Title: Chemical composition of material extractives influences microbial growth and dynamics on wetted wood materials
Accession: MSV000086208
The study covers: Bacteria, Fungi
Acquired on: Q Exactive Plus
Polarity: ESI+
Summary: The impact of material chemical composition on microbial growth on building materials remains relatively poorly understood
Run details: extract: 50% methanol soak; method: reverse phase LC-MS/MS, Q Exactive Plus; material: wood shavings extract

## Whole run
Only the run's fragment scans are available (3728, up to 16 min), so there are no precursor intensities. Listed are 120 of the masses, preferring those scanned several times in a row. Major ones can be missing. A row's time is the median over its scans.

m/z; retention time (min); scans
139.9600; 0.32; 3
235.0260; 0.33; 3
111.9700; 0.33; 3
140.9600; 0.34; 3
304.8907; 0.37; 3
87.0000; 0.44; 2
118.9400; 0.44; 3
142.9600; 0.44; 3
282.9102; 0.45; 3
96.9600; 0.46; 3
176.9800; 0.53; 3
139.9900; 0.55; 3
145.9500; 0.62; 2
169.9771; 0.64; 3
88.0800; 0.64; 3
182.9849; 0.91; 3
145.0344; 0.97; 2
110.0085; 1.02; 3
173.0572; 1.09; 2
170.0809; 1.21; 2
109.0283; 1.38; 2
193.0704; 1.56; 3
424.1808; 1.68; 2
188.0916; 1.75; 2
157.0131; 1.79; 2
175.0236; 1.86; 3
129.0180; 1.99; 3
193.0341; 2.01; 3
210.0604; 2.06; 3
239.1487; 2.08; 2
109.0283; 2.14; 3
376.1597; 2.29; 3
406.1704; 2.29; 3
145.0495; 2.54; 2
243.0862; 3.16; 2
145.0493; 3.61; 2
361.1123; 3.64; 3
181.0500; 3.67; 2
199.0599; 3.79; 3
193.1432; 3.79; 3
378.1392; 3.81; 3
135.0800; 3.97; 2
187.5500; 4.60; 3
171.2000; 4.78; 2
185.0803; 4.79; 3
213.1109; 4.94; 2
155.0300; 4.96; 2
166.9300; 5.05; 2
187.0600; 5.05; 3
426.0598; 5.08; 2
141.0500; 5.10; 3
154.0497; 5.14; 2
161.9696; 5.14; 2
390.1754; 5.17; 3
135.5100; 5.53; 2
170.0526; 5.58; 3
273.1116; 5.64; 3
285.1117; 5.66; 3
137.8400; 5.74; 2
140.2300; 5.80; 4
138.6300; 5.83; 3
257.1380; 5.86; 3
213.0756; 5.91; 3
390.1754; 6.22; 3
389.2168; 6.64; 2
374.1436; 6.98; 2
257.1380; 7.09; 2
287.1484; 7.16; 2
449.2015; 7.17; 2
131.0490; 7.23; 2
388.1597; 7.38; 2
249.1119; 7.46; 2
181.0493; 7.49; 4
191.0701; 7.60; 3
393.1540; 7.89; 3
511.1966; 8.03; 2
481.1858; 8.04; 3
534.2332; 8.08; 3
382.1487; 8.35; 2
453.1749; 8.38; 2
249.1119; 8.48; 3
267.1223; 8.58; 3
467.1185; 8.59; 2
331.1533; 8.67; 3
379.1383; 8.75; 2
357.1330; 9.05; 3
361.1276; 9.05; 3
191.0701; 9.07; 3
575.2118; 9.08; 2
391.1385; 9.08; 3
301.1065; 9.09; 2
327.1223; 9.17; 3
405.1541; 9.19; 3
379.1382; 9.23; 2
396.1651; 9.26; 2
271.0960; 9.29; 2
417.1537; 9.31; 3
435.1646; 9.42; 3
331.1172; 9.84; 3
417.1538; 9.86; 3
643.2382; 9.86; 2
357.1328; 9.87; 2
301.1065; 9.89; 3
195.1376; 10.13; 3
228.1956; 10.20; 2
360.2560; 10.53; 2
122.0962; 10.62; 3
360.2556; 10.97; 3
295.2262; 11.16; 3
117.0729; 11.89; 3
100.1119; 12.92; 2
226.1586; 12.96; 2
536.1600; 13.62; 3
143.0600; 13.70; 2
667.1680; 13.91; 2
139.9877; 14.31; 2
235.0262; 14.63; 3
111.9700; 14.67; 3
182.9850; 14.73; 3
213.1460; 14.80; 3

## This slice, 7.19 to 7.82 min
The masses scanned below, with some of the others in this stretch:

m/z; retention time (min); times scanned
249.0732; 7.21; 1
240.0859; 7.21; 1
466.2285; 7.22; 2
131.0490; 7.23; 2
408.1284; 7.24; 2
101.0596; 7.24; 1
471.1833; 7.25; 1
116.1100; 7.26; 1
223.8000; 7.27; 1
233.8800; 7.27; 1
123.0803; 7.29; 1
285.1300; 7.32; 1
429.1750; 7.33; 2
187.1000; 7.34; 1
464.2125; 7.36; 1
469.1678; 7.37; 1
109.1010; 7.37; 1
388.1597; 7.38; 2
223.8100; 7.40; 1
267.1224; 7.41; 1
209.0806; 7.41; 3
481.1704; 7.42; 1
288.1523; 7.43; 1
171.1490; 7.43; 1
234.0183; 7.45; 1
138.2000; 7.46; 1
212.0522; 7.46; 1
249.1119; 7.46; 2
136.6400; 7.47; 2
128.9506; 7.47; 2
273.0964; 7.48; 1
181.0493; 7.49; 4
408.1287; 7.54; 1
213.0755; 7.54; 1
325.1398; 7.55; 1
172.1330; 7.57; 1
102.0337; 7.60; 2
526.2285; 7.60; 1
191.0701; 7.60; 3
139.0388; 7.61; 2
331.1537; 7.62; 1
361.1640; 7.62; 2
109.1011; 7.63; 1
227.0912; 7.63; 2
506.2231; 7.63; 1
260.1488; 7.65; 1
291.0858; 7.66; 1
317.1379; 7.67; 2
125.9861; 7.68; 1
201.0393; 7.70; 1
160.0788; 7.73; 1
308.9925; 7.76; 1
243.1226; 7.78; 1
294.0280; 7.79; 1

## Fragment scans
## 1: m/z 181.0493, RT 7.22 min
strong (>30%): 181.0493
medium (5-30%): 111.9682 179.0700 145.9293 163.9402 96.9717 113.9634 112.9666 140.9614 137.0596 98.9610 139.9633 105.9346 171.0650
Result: Composition C9H9O4+; not identified further. This scan alone may not settle the call.

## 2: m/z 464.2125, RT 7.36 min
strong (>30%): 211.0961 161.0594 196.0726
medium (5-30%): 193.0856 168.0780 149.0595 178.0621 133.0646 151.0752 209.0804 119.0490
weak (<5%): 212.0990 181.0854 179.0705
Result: Tentatively COc1cc(C=CCO)cc(OC)c1OC(CO)COC1OC(CO)C(O)C(O)C1O or a related isomer (C20H30O11, [M+NH4]+).
Structure candidates for C20H30O11 [M+NH4]+, most likely first: 39% COc1cc(C=CCO)cc(OC)c1OC(CO)COC1OC(CO)C(O)C(O)C1O; 61% something else

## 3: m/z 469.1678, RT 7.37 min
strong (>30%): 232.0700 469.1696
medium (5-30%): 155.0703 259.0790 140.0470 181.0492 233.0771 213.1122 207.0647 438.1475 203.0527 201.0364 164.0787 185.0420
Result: Appears at about the same time as scan 2, and together they fit one molecule, C20H30O11, as [M+NH4]+ there and [M+Na]+ here. Tentatively COc1cc(C=CCO)cc(OC)c1OC(CO)COC1OC(CO)C(O)C(O)C1O or a related isomer (C20H30O11, [M+Na]+). Another ion of the same compound would help confirm this.

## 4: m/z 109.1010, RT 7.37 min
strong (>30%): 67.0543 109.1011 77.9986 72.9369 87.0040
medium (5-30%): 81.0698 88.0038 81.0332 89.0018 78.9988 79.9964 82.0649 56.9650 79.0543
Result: Best ion formula, uncertain: C8H13+. May be an in-source fragment.

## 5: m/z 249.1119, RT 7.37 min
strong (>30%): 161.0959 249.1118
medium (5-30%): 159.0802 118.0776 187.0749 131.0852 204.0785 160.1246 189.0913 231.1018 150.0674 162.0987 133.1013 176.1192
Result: Composition C14H17O4+; not identified further.

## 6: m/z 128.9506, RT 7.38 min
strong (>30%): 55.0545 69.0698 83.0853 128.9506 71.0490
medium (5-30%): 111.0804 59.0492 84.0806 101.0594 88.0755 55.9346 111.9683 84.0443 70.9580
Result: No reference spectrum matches. No formula scored well.

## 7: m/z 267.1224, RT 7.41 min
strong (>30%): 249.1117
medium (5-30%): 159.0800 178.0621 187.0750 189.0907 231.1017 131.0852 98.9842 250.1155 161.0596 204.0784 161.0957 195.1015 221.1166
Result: Likely formula C14H18O5 ([M+H]+, ion C14H19O5+).

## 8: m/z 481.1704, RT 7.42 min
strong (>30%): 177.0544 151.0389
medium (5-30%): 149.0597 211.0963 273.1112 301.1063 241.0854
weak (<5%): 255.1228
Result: Likely formula C23H28O11 ([M+H]+, ion C23H29O11+).

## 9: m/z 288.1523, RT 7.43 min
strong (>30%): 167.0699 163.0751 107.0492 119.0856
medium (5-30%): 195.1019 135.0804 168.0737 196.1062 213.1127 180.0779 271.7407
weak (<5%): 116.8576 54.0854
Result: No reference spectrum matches. No formula scored well. By mass alone: 119.0856 C9H11+.

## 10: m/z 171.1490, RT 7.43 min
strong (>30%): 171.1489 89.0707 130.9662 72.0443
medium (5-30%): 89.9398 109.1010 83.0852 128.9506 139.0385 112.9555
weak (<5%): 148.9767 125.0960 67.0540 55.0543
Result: Assigned ions: 109.1010 C8H13+, 89.0707 C3H9N2O+, 72.0443 C3H6NO+. Tentatively 3-Cyclohexyl-1,1-dimethylurea, CN(C)C(=O)NC1CCCCC1 or a related isomer (C9H18N2O, [M+H]+).
Structure candidates for C9H18N2O [M+H]+, most likely first: 21% 3-Cyclohexyl-1,1-dimethylurea, CN(C)C(=O)NC1CCCCC1; 79% something else

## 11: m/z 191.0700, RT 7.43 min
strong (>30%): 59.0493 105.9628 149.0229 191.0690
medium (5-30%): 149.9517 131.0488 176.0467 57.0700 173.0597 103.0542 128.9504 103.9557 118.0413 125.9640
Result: Assigned ions: 173.0597 C11H9O2+, 149.0229 C8H5O3+, 131.0488 C9H7O+, 103.0542 C8H7+, 59.0493 C3H7O+. Composition C11H11O3+; not identified further.

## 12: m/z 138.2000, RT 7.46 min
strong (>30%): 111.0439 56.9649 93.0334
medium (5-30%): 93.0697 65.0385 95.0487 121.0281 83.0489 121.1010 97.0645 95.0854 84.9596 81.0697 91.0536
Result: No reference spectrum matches. No formula scored well.

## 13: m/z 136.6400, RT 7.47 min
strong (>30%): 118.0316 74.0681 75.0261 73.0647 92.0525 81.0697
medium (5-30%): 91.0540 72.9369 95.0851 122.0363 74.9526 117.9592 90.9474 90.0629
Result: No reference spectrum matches. No formula scored well.

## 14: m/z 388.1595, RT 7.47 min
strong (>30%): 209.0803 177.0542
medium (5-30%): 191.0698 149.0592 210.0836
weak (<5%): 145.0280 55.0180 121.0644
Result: [M+NH4]+ of C17H22O9; probably sinapaldehyde glucoside, COc1cc(C=CC=O)cc(OC)c1OC1OC(CO)C(O)C(O)C1O or a near isomer.
Structure candidates for C17H22O9 [M+NH4]+, most likely first: 44% sinapaldehyde glucoside, COc1cc(C=CC=O)cc(OC)c1OC1OC(CO)C(O)C(O)C1O; 56% something else

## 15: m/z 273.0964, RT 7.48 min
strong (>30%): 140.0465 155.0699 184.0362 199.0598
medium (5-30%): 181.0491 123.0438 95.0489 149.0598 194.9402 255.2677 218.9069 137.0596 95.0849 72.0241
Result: Likely formula C12H16O7 ([M+H]+, ion C12H17O7+). Class: Benzene and substituted derivatives.
Structure candidates for C12H16O7 [M+H]+, most likely first: 13% COc1cc(C(=O)O)cc(OC)c1OCC(O)CO (in silico); 10% 2,3-dihydroxypropyl 4-hydroxy-3,5-dimethoxybenzoate, COc1cc(C(=O)OCC(O)CO)cc(OC)c1O; 10% COc1cc(C(=O)OC(CO)CO)cc(OC)c1O; 3% COc1cc(C(=O)O)cc(OC)c1OC(CO)CO (in silico); 64% something else

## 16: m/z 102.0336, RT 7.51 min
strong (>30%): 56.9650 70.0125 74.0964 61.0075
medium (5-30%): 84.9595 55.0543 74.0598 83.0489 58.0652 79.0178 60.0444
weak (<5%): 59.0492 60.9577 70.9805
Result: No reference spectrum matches. No formula scored well.

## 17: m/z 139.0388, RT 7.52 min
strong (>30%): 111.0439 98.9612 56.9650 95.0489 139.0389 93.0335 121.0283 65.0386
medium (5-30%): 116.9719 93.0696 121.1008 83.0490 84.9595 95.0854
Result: Peaks explained: 111.0439 C6H7O2+, 95.0489 C6H7O+, 93.0335 C6H5O+. Composition C7H7O3+; not identified further. May be an in-source fragment.

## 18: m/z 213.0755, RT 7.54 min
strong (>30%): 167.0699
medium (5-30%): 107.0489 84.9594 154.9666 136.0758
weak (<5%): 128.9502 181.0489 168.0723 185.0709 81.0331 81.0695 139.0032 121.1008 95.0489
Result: Likely formula C10H12O5 ([M+H]+, ion C10H13O5+).
Structure candidates for C10H12O5 [M+H]+, most likely first: 15% Danielone, COc1cc(C(=O)CO)cc(OC)c1O; 4% COc1cc(CC(=O)O)cc(OC)c1O; 81% something else

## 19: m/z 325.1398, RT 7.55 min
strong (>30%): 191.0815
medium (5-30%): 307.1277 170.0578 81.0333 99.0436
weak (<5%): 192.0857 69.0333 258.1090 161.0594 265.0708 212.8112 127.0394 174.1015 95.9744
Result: Peaks explained: 307.1277 C15H19N2O5+, 191.0815 C10H11N2O2+. [M+H]+ of C15H20N2O6, probably Quinoxalinedione + 2Methyl +, Cc1cc2[nH]c(=O)c(=O)n(CC(O)C(O)C(O)CO)c2cc1C.
Structure candidates for C15H20N2O6 [M+H]+, most likely first: 80% Quinoxalinedione + 2Methyl +, Cc1cc2[nH]c(=O)c(=O)n(CC(O)C(O)C(O)CO)c2cc1C; 20% something else

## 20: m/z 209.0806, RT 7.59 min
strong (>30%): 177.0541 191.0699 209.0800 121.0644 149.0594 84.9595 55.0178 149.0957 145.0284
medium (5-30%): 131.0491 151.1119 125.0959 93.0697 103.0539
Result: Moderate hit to Sinapaldehyde, COc1cc(C=CC=O)cc(OC)c1O; C11H12O4 as [M+H]+. The formula is firmer than the structure.

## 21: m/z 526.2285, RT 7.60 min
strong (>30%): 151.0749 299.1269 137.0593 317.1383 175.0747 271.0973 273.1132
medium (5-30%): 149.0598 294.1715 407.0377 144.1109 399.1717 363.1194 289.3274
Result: Tentatively 4,7'-Epoxy-3'-methoxy-4',5,9,9'-lignanetetrol 9'-glucoside, COc1cc(C2Oc3c(O)cc(CCCO)cc3C2COC2OC(CO)C(O)C(O)C2O)ccc1O or a related isomer (C25H32O11, [M+NH4]+).
Structure candidates for C25H32O11 [M+NH4]+, most likely first: 28% 4,7'-Epoxy-3'-methoxy-4',5,9,9'-lignanetetrol 9'-glucoside, COc1cc(C2Oc3c(O)cc(CCCO)cc3C2COC2OC(CO)C(O)C(O)C2O)ccc1O; 4% Massonianoside D, COc1cc(C2Oc3c(O)cc(CCCO)cc3C2CO)ccc1OC1OC(CO)C(O)C(O)C1O; 68% something else

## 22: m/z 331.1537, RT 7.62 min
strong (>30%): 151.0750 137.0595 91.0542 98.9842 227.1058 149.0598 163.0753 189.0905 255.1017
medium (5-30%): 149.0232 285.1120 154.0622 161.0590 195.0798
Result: Assigned ions: 227.1058 C15H15O2+, 151.0750 C9H11O2+, 137.0595 C8H9O2+, 91.0542 C7H7+. Composition C19H23O5+; not identified further.

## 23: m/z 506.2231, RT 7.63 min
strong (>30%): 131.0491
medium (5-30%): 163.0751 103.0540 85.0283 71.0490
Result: Likely formula C22H32O12 ([M+NH4]+, ion C22H36NO12+).
Structure candidates for C22H32O12 [M+NH4]+, most likely first: 19% COc1cc(C=CCO)ccc1OC1OC(COC2OC(C)C(O)C(O)C2O)C(O)C(O)C1O; 81% something else

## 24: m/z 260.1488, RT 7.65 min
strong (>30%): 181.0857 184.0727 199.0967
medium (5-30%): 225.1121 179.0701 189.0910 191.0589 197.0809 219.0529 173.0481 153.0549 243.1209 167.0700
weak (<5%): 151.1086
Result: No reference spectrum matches. No formula scored well. Mass differences fit H2O + NH3 to 225.1121.

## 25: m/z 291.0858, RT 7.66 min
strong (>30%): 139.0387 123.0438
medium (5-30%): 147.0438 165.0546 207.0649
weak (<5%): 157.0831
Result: [M+H]+, C15H14O6, Oc1cc(O)c2c(c1)OC(c1ccc(O)c(O)c1)C(O)C2, epicatechin [level 2] The isomer 3`,4,4`,5,7-Pentahydroxyflavan (Oc1cc(O)c2c(c1)OC(c1ccc(O)c(O)c1)CC2O) fits about as well.

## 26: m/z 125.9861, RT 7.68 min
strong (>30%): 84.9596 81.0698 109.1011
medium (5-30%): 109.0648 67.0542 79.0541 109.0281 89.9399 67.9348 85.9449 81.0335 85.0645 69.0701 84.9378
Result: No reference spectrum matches. No formula scored well.

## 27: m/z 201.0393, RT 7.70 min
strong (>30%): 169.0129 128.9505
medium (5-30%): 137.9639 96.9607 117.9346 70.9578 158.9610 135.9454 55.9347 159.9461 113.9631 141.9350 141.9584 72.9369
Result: Likely formula C8H8O6 ([M+H]+, ion C8H9O6+). Much of the strong signal is not assigned to this ion.

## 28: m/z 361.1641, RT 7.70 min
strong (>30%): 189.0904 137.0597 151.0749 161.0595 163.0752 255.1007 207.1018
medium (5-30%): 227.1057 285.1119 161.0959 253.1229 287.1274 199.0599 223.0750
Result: Composition C20H25O6+; not identified further.

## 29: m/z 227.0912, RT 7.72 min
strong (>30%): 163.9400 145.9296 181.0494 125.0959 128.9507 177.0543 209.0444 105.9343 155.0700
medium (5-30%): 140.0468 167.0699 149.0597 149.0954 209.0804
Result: Assigned product ions: 181.0494 C9H9O4+, 177.0543 C10H9O3+, 125.0959 C8H13O+. Likely formula C11H14O5 ([M+H]+, ion C11H15O5+). Much of the strong signal is not assigned to this ion.

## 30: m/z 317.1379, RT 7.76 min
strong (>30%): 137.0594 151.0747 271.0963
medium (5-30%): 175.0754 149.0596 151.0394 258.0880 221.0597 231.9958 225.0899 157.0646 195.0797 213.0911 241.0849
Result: Likely formula C18H20O5 ([M+H]+, ion C18H21O5+).

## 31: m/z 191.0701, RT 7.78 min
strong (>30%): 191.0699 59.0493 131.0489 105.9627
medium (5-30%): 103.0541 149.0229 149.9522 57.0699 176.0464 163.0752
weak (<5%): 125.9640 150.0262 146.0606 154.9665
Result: Composition C11H11O3+; not identified further.

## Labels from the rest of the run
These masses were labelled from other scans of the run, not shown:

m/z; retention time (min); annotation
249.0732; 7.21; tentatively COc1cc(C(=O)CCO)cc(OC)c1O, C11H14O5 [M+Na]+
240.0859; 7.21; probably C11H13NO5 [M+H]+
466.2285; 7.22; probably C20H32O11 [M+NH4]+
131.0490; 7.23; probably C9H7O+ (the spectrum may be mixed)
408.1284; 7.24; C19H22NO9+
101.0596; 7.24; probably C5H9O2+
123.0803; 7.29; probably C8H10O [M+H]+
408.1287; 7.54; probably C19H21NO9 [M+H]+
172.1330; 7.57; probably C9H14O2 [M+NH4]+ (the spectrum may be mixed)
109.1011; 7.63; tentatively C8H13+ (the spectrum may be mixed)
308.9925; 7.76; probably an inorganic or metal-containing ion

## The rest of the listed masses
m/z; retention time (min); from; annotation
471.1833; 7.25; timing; probably [M+Na]+ of the molecule that gives 466.2285 (C20H32O11)
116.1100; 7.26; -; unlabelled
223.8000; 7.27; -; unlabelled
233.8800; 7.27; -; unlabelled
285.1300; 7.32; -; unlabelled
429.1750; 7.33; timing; probably [M+H-H2O]+ of the molecule that gives 464.2125 (C20H30O11)
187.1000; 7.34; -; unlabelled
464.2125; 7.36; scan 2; tentatively COc1cc(C=CCO)cc(OC)c1OC(CO)COC1OC(CO)C(O)C(O)C1O or an isomer, C20H30O11 [M+NH4]+
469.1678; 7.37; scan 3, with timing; probably [M+Na]+ of the molecule that gives 464.2125 (C20H30O11)
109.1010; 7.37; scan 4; tentatively C8H13+
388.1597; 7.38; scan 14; likely sinapaldehyde glucoside or an isomer, C17H22O9 [M+NH4]+
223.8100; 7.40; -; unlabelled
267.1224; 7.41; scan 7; probably C14H18O5 [M+H]+
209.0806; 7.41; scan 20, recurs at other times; tentatively Sinapaldehyde or an isomer, C11H12O4 [M+H]+ (perhaps background, or a peak's tail)
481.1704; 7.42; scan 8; probably C23H28O11 [M+H]+
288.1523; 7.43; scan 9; unlabelled
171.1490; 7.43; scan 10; tentatively 3-Cyclohexyl-1,1-dimethylurea or an isomer, C9H18N2O [M+H]+
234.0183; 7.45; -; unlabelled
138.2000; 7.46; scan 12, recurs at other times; unlabelled (perhaps background, or a peak's tail)
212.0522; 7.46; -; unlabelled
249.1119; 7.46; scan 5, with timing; probably [M+H-H2O]+ of the molecule that gives 267.1224 (C14H18O5)
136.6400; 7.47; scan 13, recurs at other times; unlabelled (perhaps background, or a peak's tail)
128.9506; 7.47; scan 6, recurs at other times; unlabelled (perhaps background, or a peak's tail)
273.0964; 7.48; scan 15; probably C12H16O7 [M+H]+
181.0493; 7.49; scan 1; probably C9H9O4+
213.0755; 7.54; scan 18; probably C10H12O5 [M+H]+
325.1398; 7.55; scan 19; likely Quinoxalinedione + 2Methyl +, C15H20N2O6 [M+H]+
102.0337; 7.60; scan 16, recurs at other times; unlabelled (perhaps background, or a peak's tail)
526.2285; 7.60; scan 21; tentatively 4,7'-Epoxy-3'-methoxy-4',5,9,9'-lignanetetrol 9'-glucoside or an isomer, C25H32O11 [M+NH4]+
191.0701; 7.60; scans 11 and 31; C11H11O3+
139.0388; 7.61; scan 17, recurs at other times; C7H7O3+ (perhaps background, or a peak's tail)
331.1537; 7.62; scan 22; C19H23O5+
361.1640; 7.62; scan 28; C20H25O6+
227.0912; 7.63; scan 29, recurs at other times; probably C11H14O5 [M+H]+ (the spectrum may be mixed) (perhaps background, or a peak's tail)
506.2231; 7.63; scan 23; probably C22H32O12 [M+NH4]+
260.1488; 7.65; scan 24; unlabelled
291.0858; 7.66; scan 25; putatively epicatechin or an isomer, C15H14O6 [M+H]+
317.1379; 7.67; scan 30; probably C18H20O5 [M+H]+
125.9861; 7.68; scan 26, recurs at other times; unlabelled (perhaps background, or a peak's tail)
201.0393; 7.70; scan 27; probably C8H8O6 [M+H]+ (the spectrum may be mixed)
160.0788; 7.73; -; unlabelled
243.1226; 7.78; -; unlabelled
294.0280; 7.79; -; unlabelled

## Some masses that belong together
- At 7.22 min, 2 masses probably come from one molecule, C20H32O11: 466.2285 [M+NH4]+ and 471.1833 [M+Na]+.
- At 7.36 min, 3 masses probably come from one molecule, tentatively COc1cc(C=CCO)cc(OC)c1OC(CO)COC1OC(CO)C(O)C(O)C1O or an isomer (C20H30O11): 464.2125 [M+NH4]+, 469.1678 [M+Na]+ and 429.1750 [M+H-H2O]+.
- At 7.41 min, 2 masses probably come from one molecule, C14H18O5: 267.1224 [M+H]+ and 249.1119 [M+H-H2O]+.